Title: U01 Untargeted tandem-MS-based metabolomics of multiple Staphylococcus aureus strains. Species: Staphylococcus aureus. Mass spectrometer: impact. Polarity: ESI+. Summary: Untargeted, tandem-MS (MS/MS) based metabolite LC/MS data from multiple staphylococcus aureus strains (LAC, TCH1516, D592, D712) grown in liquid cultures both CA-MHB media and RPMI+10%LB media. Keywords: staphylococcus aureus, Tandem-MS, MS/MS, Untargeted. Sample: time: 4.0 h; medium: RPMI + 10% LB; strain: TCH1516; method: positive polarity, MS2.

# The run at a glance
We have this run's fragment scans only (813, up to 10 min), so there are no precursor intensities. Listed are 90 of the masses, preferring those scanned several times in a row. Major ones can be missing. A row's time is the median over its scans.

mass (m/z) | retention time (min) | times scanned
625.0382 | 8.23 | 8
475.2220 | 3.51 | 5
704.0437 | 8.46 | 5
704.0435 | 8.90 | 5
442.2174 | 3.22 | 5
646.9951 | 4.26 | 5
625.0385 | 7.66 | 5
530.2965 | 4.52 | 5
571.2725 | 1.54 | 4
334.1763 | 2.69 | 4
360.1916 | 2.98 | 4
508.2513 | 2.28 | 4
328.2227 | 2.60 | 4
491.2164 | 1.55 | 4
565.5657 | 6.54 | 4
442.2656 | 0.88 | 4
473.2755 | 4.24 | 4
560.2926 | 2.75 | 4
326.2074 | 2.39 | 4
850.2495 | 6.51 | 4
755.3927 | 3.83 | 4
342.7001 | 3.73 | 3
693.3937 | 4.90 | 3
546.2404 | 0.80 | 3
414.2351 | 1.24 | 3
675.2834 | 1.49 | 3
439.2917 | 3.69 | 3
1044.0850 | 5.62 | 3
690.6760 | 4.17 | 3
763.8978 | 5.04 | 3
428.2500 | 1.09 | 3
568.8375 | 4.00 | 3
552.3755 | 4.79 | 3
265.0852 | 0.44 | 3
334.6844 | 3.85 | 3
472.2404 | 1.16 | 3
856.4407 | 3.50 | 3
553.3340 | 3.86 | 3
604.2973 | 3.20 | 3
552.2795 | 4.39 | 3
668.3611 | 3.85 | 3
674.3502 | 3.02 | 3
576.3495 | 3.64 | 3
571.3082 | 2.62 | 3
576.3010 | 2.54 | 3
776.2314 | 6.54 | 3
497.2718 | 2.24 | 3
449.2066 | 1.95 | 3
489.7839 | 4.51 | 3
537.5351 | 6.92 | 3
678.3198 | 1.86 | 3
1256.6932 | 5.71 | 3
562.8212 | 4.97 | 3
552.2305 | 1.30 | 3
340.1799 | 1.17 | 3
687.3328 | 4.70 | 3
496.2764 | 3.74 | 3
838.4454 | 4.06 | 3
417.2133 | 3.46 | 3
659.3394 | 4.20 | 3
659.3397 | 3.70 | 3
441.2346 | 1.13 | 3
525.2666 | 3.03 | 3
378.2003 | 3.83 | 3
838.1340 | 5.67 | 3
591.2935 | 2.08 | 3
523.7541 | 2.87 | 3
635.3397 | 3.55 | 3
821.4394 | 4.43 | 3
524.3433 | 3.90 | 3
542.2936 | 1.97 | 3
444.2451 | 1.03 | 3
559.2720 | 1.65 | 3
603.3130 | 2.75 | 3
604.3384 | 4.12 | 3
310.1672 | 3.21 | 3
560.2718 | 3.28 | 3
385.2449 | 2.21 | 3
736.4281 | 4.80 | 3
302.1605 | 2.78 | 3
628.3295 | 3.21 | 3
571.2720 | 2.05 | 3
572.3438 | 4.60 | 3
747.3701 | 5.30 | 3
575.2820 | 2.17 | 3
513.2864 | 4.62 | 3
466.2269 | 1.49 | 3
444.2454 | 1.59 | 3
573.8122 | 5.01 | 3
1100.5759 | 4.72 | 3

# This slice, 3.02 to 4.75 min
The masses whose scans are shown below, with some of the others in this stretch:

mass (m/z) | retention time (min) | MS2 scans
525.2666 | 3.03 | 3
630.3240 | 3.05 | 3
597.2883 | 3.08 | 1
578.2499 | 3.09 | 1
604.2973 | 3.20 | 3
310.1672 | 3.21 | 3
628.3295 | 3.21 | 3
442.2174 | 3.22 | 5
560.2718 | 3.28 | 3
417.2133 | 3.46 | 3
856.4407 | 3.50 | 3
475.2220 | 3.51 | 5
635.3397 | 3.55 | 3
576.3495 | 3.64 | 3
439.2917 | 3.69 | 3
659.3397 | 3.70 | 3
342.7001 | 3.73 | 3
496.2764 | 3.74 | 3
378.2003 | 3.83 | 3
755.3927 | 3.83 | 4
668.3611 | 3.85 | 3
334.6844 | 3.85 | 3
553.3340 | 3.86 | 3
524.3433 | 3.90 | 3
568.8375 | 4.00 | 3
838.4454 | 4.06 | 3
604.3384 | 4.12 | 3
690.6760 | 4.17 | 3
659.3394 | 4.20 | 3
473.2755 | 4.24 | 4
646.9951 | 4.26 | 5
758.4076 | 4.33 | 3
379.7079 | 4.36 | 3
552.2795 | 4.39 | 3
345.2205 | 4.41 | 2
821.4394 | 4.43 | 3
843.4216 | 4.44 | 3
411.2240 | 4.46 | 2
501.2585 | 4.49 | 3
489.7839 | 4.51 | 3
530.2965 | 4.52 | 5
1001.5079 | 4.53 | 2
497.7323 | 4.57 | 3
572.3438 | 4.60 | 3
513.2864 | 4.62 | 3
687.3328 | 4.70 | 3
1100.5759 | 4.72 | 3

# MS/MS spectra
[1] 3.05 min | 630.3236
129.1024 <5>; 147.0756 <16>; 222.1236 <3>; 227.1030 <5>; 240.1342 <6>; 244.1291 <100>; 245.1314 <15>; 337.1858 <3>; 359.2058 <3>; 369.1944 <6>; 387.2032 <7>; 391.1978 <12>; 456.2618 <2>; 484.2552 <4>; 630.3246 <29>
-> Ion C30H44N7O8+, likely [M+H]+ of C30H43N7O8; structure open. Class: Polypeptides.
Possible structures for C30H43N7O8 [M+H]+ (probability):
  NCCCCC(NC(=O)C1CCC(=O)N1)C(=O)NC(Cc1ccccc1)C(=O)N1CCCC1C(=O)NC(CCC(N)=O)C(=O)O (in silico): 0.23
  none of these: 0.77
Fragment ions:
  m/z 129.1024 C6H13N2O+
  m/z 147.0756 C5H11N2O3+
  m/z 240.1342 C11H18N3O3+
  m/z 369.1944 C13H29N4O8+
  m/z 484.2552 C25H34N5O5+
  m/z 630.3246 precursor

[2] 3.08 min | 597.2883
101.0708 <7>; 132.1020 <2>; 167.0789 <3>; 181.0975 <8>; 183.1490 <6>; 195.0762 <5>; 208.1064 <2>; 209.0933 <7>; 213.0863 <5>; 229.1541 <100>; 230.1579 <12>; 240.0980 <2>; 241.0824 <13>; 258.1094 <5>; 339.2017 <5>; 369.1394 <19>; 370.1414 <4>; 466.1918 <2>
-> Ion C26H41N6O10+, likely [M+H]+ of C26H40N6O10; structure open.
Possible structures for C26H40N6O10 [M+H]+ (probability):
  CCC(C)C(NC(=O)C1CCCN1C(=O)C(CCC(N)=O)NC(=O)C(CCC(=O)O)NC(=O)C1CCC(=O)N1)C(=O)O (in silico): 0.11
  CC(C)CC(NC(=O)C1CCCN1C(=O)C(CCC(N)=O)NC(=O)C(CCC(=O)O)NC(=O)C1CCC(=O)N1)C(=O)O (in silico): 0.03
  none of these: 0.86
Fragment ions:
  m/z 101.0708 C4H9N2O+
  m/z 181.0975 C9H13N2O2+
  m/z 183.1490 C10H19N2O+
  m/z 195.0762 C9H11N2O3+
  m/z 229.1541 C11H21N2O3+
  m/z 369.1394 C15H21N4O7+

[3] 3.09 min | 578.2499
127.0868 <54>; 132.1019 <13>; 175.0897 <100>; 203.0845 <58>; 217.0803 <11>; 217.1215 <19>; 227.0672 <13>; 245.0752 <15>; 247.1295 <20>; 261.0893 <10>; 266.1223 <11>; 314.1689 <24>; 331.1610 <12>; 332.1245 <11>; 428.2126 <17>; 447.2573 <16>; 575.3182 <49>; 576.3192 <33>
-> Ion C23H40N5O10S+, likely [M+H]+ of C23H39N5O10S; structure open. Class: Carboxylic acids and derivatives.
Fragment ions:
  m/z 127.0868 C6H11N2O+
  m/z 132.1019 C6H14NO2+
  m/z 175.0897 C7H15N2OS+
  m/z 217.1215 C14H17O2+
  m/z 247.1295 C10H19N2O5+

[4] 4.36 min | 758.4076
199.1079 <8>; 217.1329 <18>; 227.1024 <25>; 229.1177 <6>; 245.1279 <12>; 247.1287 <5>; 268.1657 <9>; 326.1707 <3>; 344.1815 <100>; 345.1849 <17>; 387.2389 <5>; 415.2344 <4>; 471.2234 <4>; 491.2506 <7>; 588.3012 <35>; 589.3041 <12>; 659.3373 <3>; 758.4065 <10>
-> Ion C37H56N7O10+, likely [M+H]+ of C37H55N7O10; structure open. Class: Carboxylic acids and derivatives.
Possible structures for C37H55N7O10 [M+H]+ (probability):
  CC(NC(=O)C(N)C(C)C)C(=O)N1CCCC1C(=O)NC(Cc1ccccc1)C(=O)N1CCCC1C(=O)NC(CCC(=O)O)C(=O)NC(C(=O)O)C(C)C (in silico): 0.22
  none of these: 0.78
Fragment ions:
  m/z 199.1079 C9H15N2O3+
  m/z 217.1329 C13H17N2O+
  m/z 245.1279 C14H17N2O2+
  m/z 268.1657 C13H22N3O3+
  m/z 758.4065 precursor

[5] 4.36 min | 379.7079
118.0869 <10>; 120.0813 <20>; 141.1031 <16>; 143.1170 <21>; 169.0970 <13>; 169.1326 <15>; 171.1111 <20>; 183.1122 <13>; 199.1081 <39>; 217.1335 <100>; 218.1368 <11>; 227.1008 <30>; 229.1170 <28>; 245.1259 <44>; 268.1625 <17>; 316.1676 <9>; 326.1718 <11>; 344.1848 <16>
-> Fragments with one fitting formula: 141.1031 C7H13N2O+, 120.0813 C8H10N+, 118.0869 C5H12NO2+. Possible markers: 120.0813 (phenylalanine immonium).

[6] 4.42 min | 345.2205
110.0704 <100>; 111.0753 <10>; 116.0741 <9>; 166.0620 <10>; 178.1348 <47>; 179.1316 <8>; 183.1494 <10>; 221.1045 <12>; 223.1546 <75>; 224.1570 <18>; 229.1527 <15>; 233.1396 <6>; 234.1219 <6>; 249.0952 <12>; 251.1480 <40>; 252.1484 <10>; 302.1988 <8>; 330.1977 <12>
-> Probably not a sample metabolite as such: magnesium adduct ion, MgC13H34N2O5Na+.

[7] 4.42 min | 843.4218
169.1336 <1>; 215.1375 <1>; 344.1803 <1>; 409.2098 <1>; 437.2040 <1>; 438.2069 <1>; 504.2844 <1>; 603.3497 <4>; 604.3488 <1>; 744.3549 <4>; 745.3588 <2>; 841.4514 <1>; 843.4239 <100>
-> Ion C38H60N8NaO12+, likely [M+Na]+ of C38H60N8O12; structure open. This ion alone may not settle the call.
Fragment ions:
  m/z 169.1336 C9H17N2O+
  m/z 843.4239 precursor

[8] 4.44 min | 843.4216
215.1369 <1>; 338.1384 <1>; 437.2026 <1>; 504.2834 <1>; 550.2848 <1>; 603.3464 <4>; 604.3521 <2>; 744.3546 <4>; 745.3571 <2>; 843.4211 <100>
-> Ion C38H60N8NaO12+, likely [M+Na]+ of C38H60N8O12; structure open. This ion alone may not settle the call.

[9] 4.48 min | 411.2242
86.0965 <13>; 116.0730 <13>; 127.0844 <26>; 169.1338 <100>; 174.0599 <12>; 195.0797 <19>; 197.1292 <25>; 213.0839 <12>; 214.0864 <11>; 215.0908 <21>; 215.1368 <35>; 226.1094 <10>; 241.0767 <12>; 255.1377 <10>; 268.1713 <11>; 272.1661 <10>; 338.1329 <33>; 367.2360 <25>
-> Precursor loses CO2 to 367.2360. Fragments with one fitting formula: 86.0965 C5H12N+.

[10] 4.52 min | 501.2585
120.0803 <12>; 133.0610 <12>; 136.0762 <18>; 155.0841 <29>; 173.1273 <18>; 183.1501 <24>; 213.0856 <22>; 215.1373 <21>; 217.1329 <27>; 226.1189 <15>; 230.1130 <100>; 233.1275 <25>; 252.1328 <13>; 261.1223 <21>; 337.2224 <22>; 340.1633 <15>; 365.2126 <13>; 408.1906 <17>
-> Ranked ion formulas (unconfirmed): C27H37N2O7+ 0.09. Fragments with one fitting formula: 136.0762 C8H10NO+, 120.0803 C8H10N+. Possible markers: 136.0762 (tyrosine immonium).

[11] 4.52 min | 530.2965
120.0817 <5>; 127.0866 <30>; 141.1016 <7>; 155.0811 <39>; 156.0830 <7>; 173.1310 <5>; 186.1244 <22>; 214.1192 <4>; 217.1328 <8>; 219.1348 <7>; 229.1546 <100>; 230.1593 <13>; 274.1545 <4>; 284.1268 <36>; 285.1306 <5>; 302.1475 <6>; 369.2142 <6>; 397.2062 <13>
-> [M+H]+ of C27H39N5O6; a weak lead is CCC(C)C(NC(=O)C1CCCN1C(=O)C(Cc1ccccc1)NC(=O)C1CCCN1C(=O)CN)C(=O)O or something close to it. Class: Polypeptides.
Possible structures for C27H39N5O6 [M+H]+ (probability):
  CCC(C)C(NC(=O)C1CCCN1C(=O)C(Cc1ccccc1)NC(=O)C1CCCN1C(=O)CN)C(=O)O: 0.29
  CC(C)CC(NC(=O)C1CCCN1C(=O)C(Cc1ccccc1)NC(=O)C1CCCN1C(=O)CN)C(=O)O: 0.17
  none of these: 0.54
Fragment ions:
  m/z 120.0817 C8H10N+
  m/z 127.0866 C6H11N2O+
  m/z 141.1016 C7H13N2O+
  m/z 155.0811 C7H11N2O2+
  m/z 173.1310 C13H17+
  m/z 217.1328 C13H17N2O+
  m/z 219.1348 C9H19N2O4+
  m/z 229.1546 C11H21N2O3+
  m/z 274.1545 C15H20N3O2+
  m/z 284.1268 C17H18NO3+
  m/z 397.2062 C18H29N4O6+

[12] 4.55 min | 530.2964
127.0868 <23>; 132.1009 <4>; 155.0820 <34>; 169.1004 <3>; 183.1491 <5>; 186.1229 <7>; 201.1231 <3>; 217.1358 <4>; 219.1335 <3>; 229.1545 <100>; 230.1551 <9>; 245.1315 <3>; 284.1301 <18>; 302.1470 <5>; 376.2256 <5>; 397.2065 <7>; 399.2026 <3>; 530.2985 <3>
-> [M+H]+ of C27H39N5O6; a weak lead is CCC(C)C(NC(=O)C1CCCN1C(=O)C(Cc1ccccc1)NC(=O)C1CCCN1C(=O)CN)C(=O)O or something close to it. Class: Polypeptides.
Possible structures for C27H39N5O6 [M+H]+ (probability):
  CCC(C)C(NC(=O)C1CCCN1C(=O)C(Cc1ccccc1)NC(=O)C1CCCN1C(=O)CN)C(=O)O: 0.29
  CC(C)CC(NC(=O)C1CCCN1C(=O)C(Cc1ccccc1)NC(=O)C1CCCN1C(=O)CN)C(=O)O: 0.17
  none of these: 0.54
Fragment ions:
  m/z 127.0868 C6H11N2O+
  m/z 155.0820 C7H11N2O2+
  m/z 183.1491 C10H19N2O+
  m/z 186.1229 C8H16N3O2+
  m/z 229.1545 C11H21N2O3+
  m/z 376.2256 C25H30NO2+
  m/z 397.2065 C18H29N4O6+
  m/z 530.2985 precursor

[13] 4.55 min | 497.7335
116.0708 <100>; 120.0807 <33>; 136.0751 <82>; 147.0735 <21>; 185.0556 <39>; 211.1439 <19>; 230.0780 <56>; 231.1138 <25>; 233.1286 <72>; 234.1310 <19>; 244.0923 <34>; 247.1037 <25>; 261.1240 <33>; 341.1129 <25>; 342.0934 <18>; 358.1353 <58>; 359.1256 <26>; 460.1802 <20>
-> Fragments with one fitting formula: 120.0807 C8H10N+, 116.0708 C5H10NO2+. Possible markers: 120.0807 (phenylalanine immonium).

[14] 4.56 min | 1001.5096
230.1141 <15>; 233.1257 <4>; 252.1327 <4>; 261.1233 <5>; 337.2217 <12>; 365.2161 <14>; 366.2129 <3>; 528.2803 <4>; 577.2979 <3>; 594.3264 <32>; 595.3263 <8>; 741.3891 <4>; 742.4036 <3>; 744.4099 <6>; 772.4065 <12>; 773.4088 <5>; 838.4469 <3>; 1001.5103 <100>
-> [M+H]+ of C50H68N10O12; a weak lead is CCC(C)C(NC(=O)C1CCCN1C(=O)CNC(=O)C1CCCN1C(=O)C(Cc1ccccc1)NC(=O)C1CCCN1C(=O)C(N)Cc1ccc(O)cc1)C(=O)N1CCCC1C(=O)NC(CC(N)=O)C(=O)O or something close to it. Class: Carboxylic acids and derivatives.
Possible structures for C50H68N10O12 [M+H]+ (probability):
  CCC(C)C(NC(=O)C1CCCN1C(=O)CNC(=O)C1CCCN1C(=O)C(Cc1ccccc1)NC(=O)C1CCCN1C(=O)C(N)Cc1ccc(O)cc1)C(=O)N1CCCC1C(=O)NC(CC(N)=O)C(=O)O: 0.38
  none of these: 0.62
Fragment ions:
  m/z 261.1233 C14H17N2O3+
  m/z 1001.5103 precursor

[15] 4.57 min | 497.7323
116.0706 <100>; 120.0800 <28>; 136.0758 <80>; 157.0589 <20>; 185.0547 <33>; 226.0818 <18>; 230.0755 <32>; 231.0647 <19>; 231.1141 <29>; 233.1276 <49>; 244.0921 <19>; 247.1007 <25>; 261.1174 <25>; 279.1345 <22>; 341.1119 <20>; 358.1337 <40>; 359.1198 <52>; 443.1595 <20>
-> Fragments with one fitting formula: 116.0706 C5H10NO2+.

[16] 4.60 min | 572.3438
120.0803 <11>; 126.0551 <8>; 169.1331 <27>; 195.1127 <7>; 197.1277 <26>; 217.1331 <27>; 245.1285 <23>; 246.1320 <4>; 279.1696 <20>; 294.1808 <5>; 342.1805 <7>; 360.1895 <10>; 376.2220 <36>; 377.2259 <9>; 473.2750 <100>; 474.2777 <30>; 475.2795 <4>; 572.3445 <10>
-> [M+H]+ of C30H45N5O6; a weak lead is CC(C)CC(NC(=O)C(Cc1ccccc1)NC(=O)C1CCCN1C(=O)C1CCCN1C(=O)C(N)C(C)C)C(=O)O or something close to it. Class: Polypeptides.
Fragment ions:
  m/z 120.0803 C8H10N+
  m/z 126.0551 C6H8NO2+
  m/z 169.1331 C9H17N2O+
  m/z 195.1127 C10H15N2O2+
  m/z 197.1277 C10H17N2O2+
  m/z 217.1331 C13H17N2O+
  m/z 245.1285 C14H17N2O2+
  m/z 279.1696 C15H23N2O3+
  m/z 294.1808 C15H24N3O3+
  m/z 342.1805 C19H24N3O3+
  m/z 376.2220 C20H30N3O4+
  m/z 473.2750 C25H37N4O5+
  m/z 572.3445 precursor

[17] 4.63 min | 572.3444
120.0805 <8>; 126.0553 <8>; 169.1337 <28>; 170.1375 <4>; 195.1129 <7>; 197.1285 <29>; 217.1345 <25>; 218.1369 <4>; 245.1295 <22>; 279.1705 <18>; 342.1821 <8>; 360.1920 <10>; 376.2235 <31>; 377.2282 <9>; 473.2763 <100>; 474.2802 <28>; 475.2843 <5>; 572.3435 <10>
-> [M+H]+ of C30H45N5O6; a weak lead is CC(C)CC(NC(=O)C(Cc1ccccc1)NC(=O)C1CCCN1C(=O)C1CCCN1C(=O)C(N)C(C)C)C(=O)O or something close to it. Class: Polypeptides.
Fragment ions:
  m/z 120.0805 C8H10N+
  m/z 126.0553 C6H8NO2+
  m/z 169.1337 C9H17N2O+
  m/z 195.1129 C10H15N2O2+
  m/z 197.1285 C10H17N2O2+
  m/z 217.1345 C13H17N2O+
  m/z 245.1295 C14H17N2O2+
  m/z 279.1705 C15H23N2O3+
  m/z 342.1821 C19H24N3O3+
  m/z 360.1920 C19H26N3O4+
  m/z 473.2763 C25H37N4O5+
  m/z 572.3435 precursor

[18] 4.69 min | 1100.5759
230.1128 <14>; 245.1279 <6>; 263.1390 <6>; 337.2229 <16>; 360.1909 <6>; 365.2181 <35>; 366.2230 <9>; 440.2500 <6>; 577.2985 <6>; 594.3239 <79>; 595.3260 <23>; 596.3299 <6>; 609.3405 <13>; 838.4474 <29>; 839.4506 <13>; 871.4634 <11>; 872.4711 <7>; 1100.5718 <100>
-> Composition C55H78N11O13+; not identified further. Class: Carboxylic acids and derivatives.
Fragment ions:
  m/z 245.1279 C14H17N2O2+
  m/z 263.1390 C14H19N2O3+
  m/z 1100.5718 precursor

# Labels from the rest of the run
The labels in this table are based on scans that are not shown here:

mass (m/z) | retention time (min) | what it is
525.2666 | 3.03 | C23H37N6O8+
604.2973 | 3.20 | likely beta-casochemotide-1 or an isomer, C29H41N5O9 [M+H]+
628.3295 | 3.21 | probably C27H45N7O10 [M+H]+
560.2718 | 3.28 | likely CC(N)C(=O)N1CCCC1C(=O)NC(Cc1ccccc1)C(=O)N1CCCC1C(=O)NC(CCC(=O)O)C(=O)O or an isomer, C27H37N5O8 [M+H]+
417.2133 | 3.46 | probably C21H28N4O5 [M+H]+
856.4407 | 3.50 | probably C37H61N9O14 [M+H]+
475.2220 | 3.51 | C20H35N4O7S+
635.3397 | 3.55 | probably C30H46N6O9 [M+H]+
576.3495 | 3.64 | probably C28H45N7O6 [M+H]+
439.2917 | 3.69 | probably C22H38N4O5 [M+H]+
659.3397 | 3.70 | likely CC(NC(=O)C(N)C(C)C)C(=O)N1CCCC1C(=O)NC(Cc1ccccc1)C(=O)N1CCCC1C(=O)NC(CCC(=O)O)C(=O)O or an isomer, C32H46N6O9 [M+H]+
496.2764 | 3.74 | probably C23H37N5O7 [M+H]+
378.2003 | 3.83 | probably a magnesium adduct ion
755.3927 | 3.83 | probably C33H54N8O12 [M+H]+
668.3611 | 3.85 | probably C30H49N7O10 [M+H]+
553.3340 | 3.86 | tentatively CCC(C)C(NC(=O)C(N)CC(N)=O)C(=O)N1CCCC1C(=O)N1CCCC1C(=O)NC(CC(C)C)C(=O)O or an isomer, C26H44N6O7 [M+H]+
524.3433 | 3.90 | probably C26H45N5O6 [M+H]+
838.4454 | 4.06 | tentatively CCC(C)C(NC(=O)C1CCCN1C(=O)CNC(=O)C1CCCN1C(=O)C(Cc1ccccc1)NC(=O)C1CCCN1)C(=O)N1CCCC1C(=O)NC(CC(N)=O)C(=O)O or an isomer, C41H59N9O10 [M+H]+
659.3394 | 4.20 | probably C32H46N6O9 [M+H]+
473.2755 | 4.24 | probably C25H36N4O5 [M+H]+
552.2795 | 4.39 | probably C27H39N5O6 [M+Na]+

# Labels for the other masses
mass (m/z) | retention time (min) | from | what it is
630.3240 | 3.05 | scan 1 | probably C30H43N7O8 [M+H]+
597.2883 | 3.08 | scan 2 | probably C26H40N6O10 [M+H]+
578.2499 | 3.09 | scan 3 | probably C23H39N5O10S [M+H]+
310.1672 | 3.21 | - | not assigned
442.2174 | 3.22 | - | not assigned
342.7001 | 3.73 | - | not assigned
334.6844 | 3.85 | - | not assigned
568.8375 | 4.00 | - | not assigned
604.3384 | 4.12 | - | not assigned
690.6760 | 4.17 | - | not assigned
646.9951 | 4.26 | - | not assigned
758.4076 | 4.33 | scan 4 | probably C37H55N7O10 [M+H]+
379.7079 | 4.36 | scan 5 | not assigned
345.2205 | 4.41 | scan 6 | probably a magnesium adduct ion
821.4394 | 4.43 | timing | probably [M+H]+ of the molecule that gives 843.4216 (C38H60N8O12)
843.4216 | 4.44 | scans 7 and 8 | probably C38H60N8O12 [M+Na]+
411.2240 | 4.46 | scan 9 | not assigned
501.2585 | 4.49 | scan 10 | not assigned
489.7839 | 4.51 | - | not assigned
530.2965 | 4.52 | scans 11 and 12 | tentatively CCC(C)C(NC(=O)C1CCCN1C(=O)C(Cc1ccccc1)NC(=O)C1CCCN1C(=O)CN)C(=O)O or an isomer, C27H39N5O6 [M+H]+
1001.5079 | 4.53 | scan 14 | tentatively CCC(C)C(NC(=O)C1CCCN1C(=O)CNC(=O)C1CCCN1C(=O)C(Cc1ccccc1)NC(=O)C1CCCN1C(=O)C(N)Cc1ccc(O)cc1)C(=O)N1CCCC1C(=O)NC(CC(N)=O)C(=O)O or an isomer, C50H68N10O12 [M+H]+
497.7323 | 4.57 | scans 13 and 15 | not assigned
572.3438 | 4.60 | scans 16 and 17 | tentatively CC(C)CC(NC(=O)C(Cc1ccccc1)NC(=O)C1CCCN1C(=O)C1CCCN1C(=O)C(N)C(C)C)C(=O)O or an isomer, C30H45N5O6 [M+H]+
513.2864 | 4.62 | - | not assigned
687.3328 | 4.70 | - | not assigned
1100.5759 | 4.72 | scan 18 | C55H78N11O13+

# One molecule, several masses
- At 4.44 min, 2 masses probably come from one molecule, C38H60N8O12: 843.4216 [M+Na]+ and 821.4394 [M+H]+.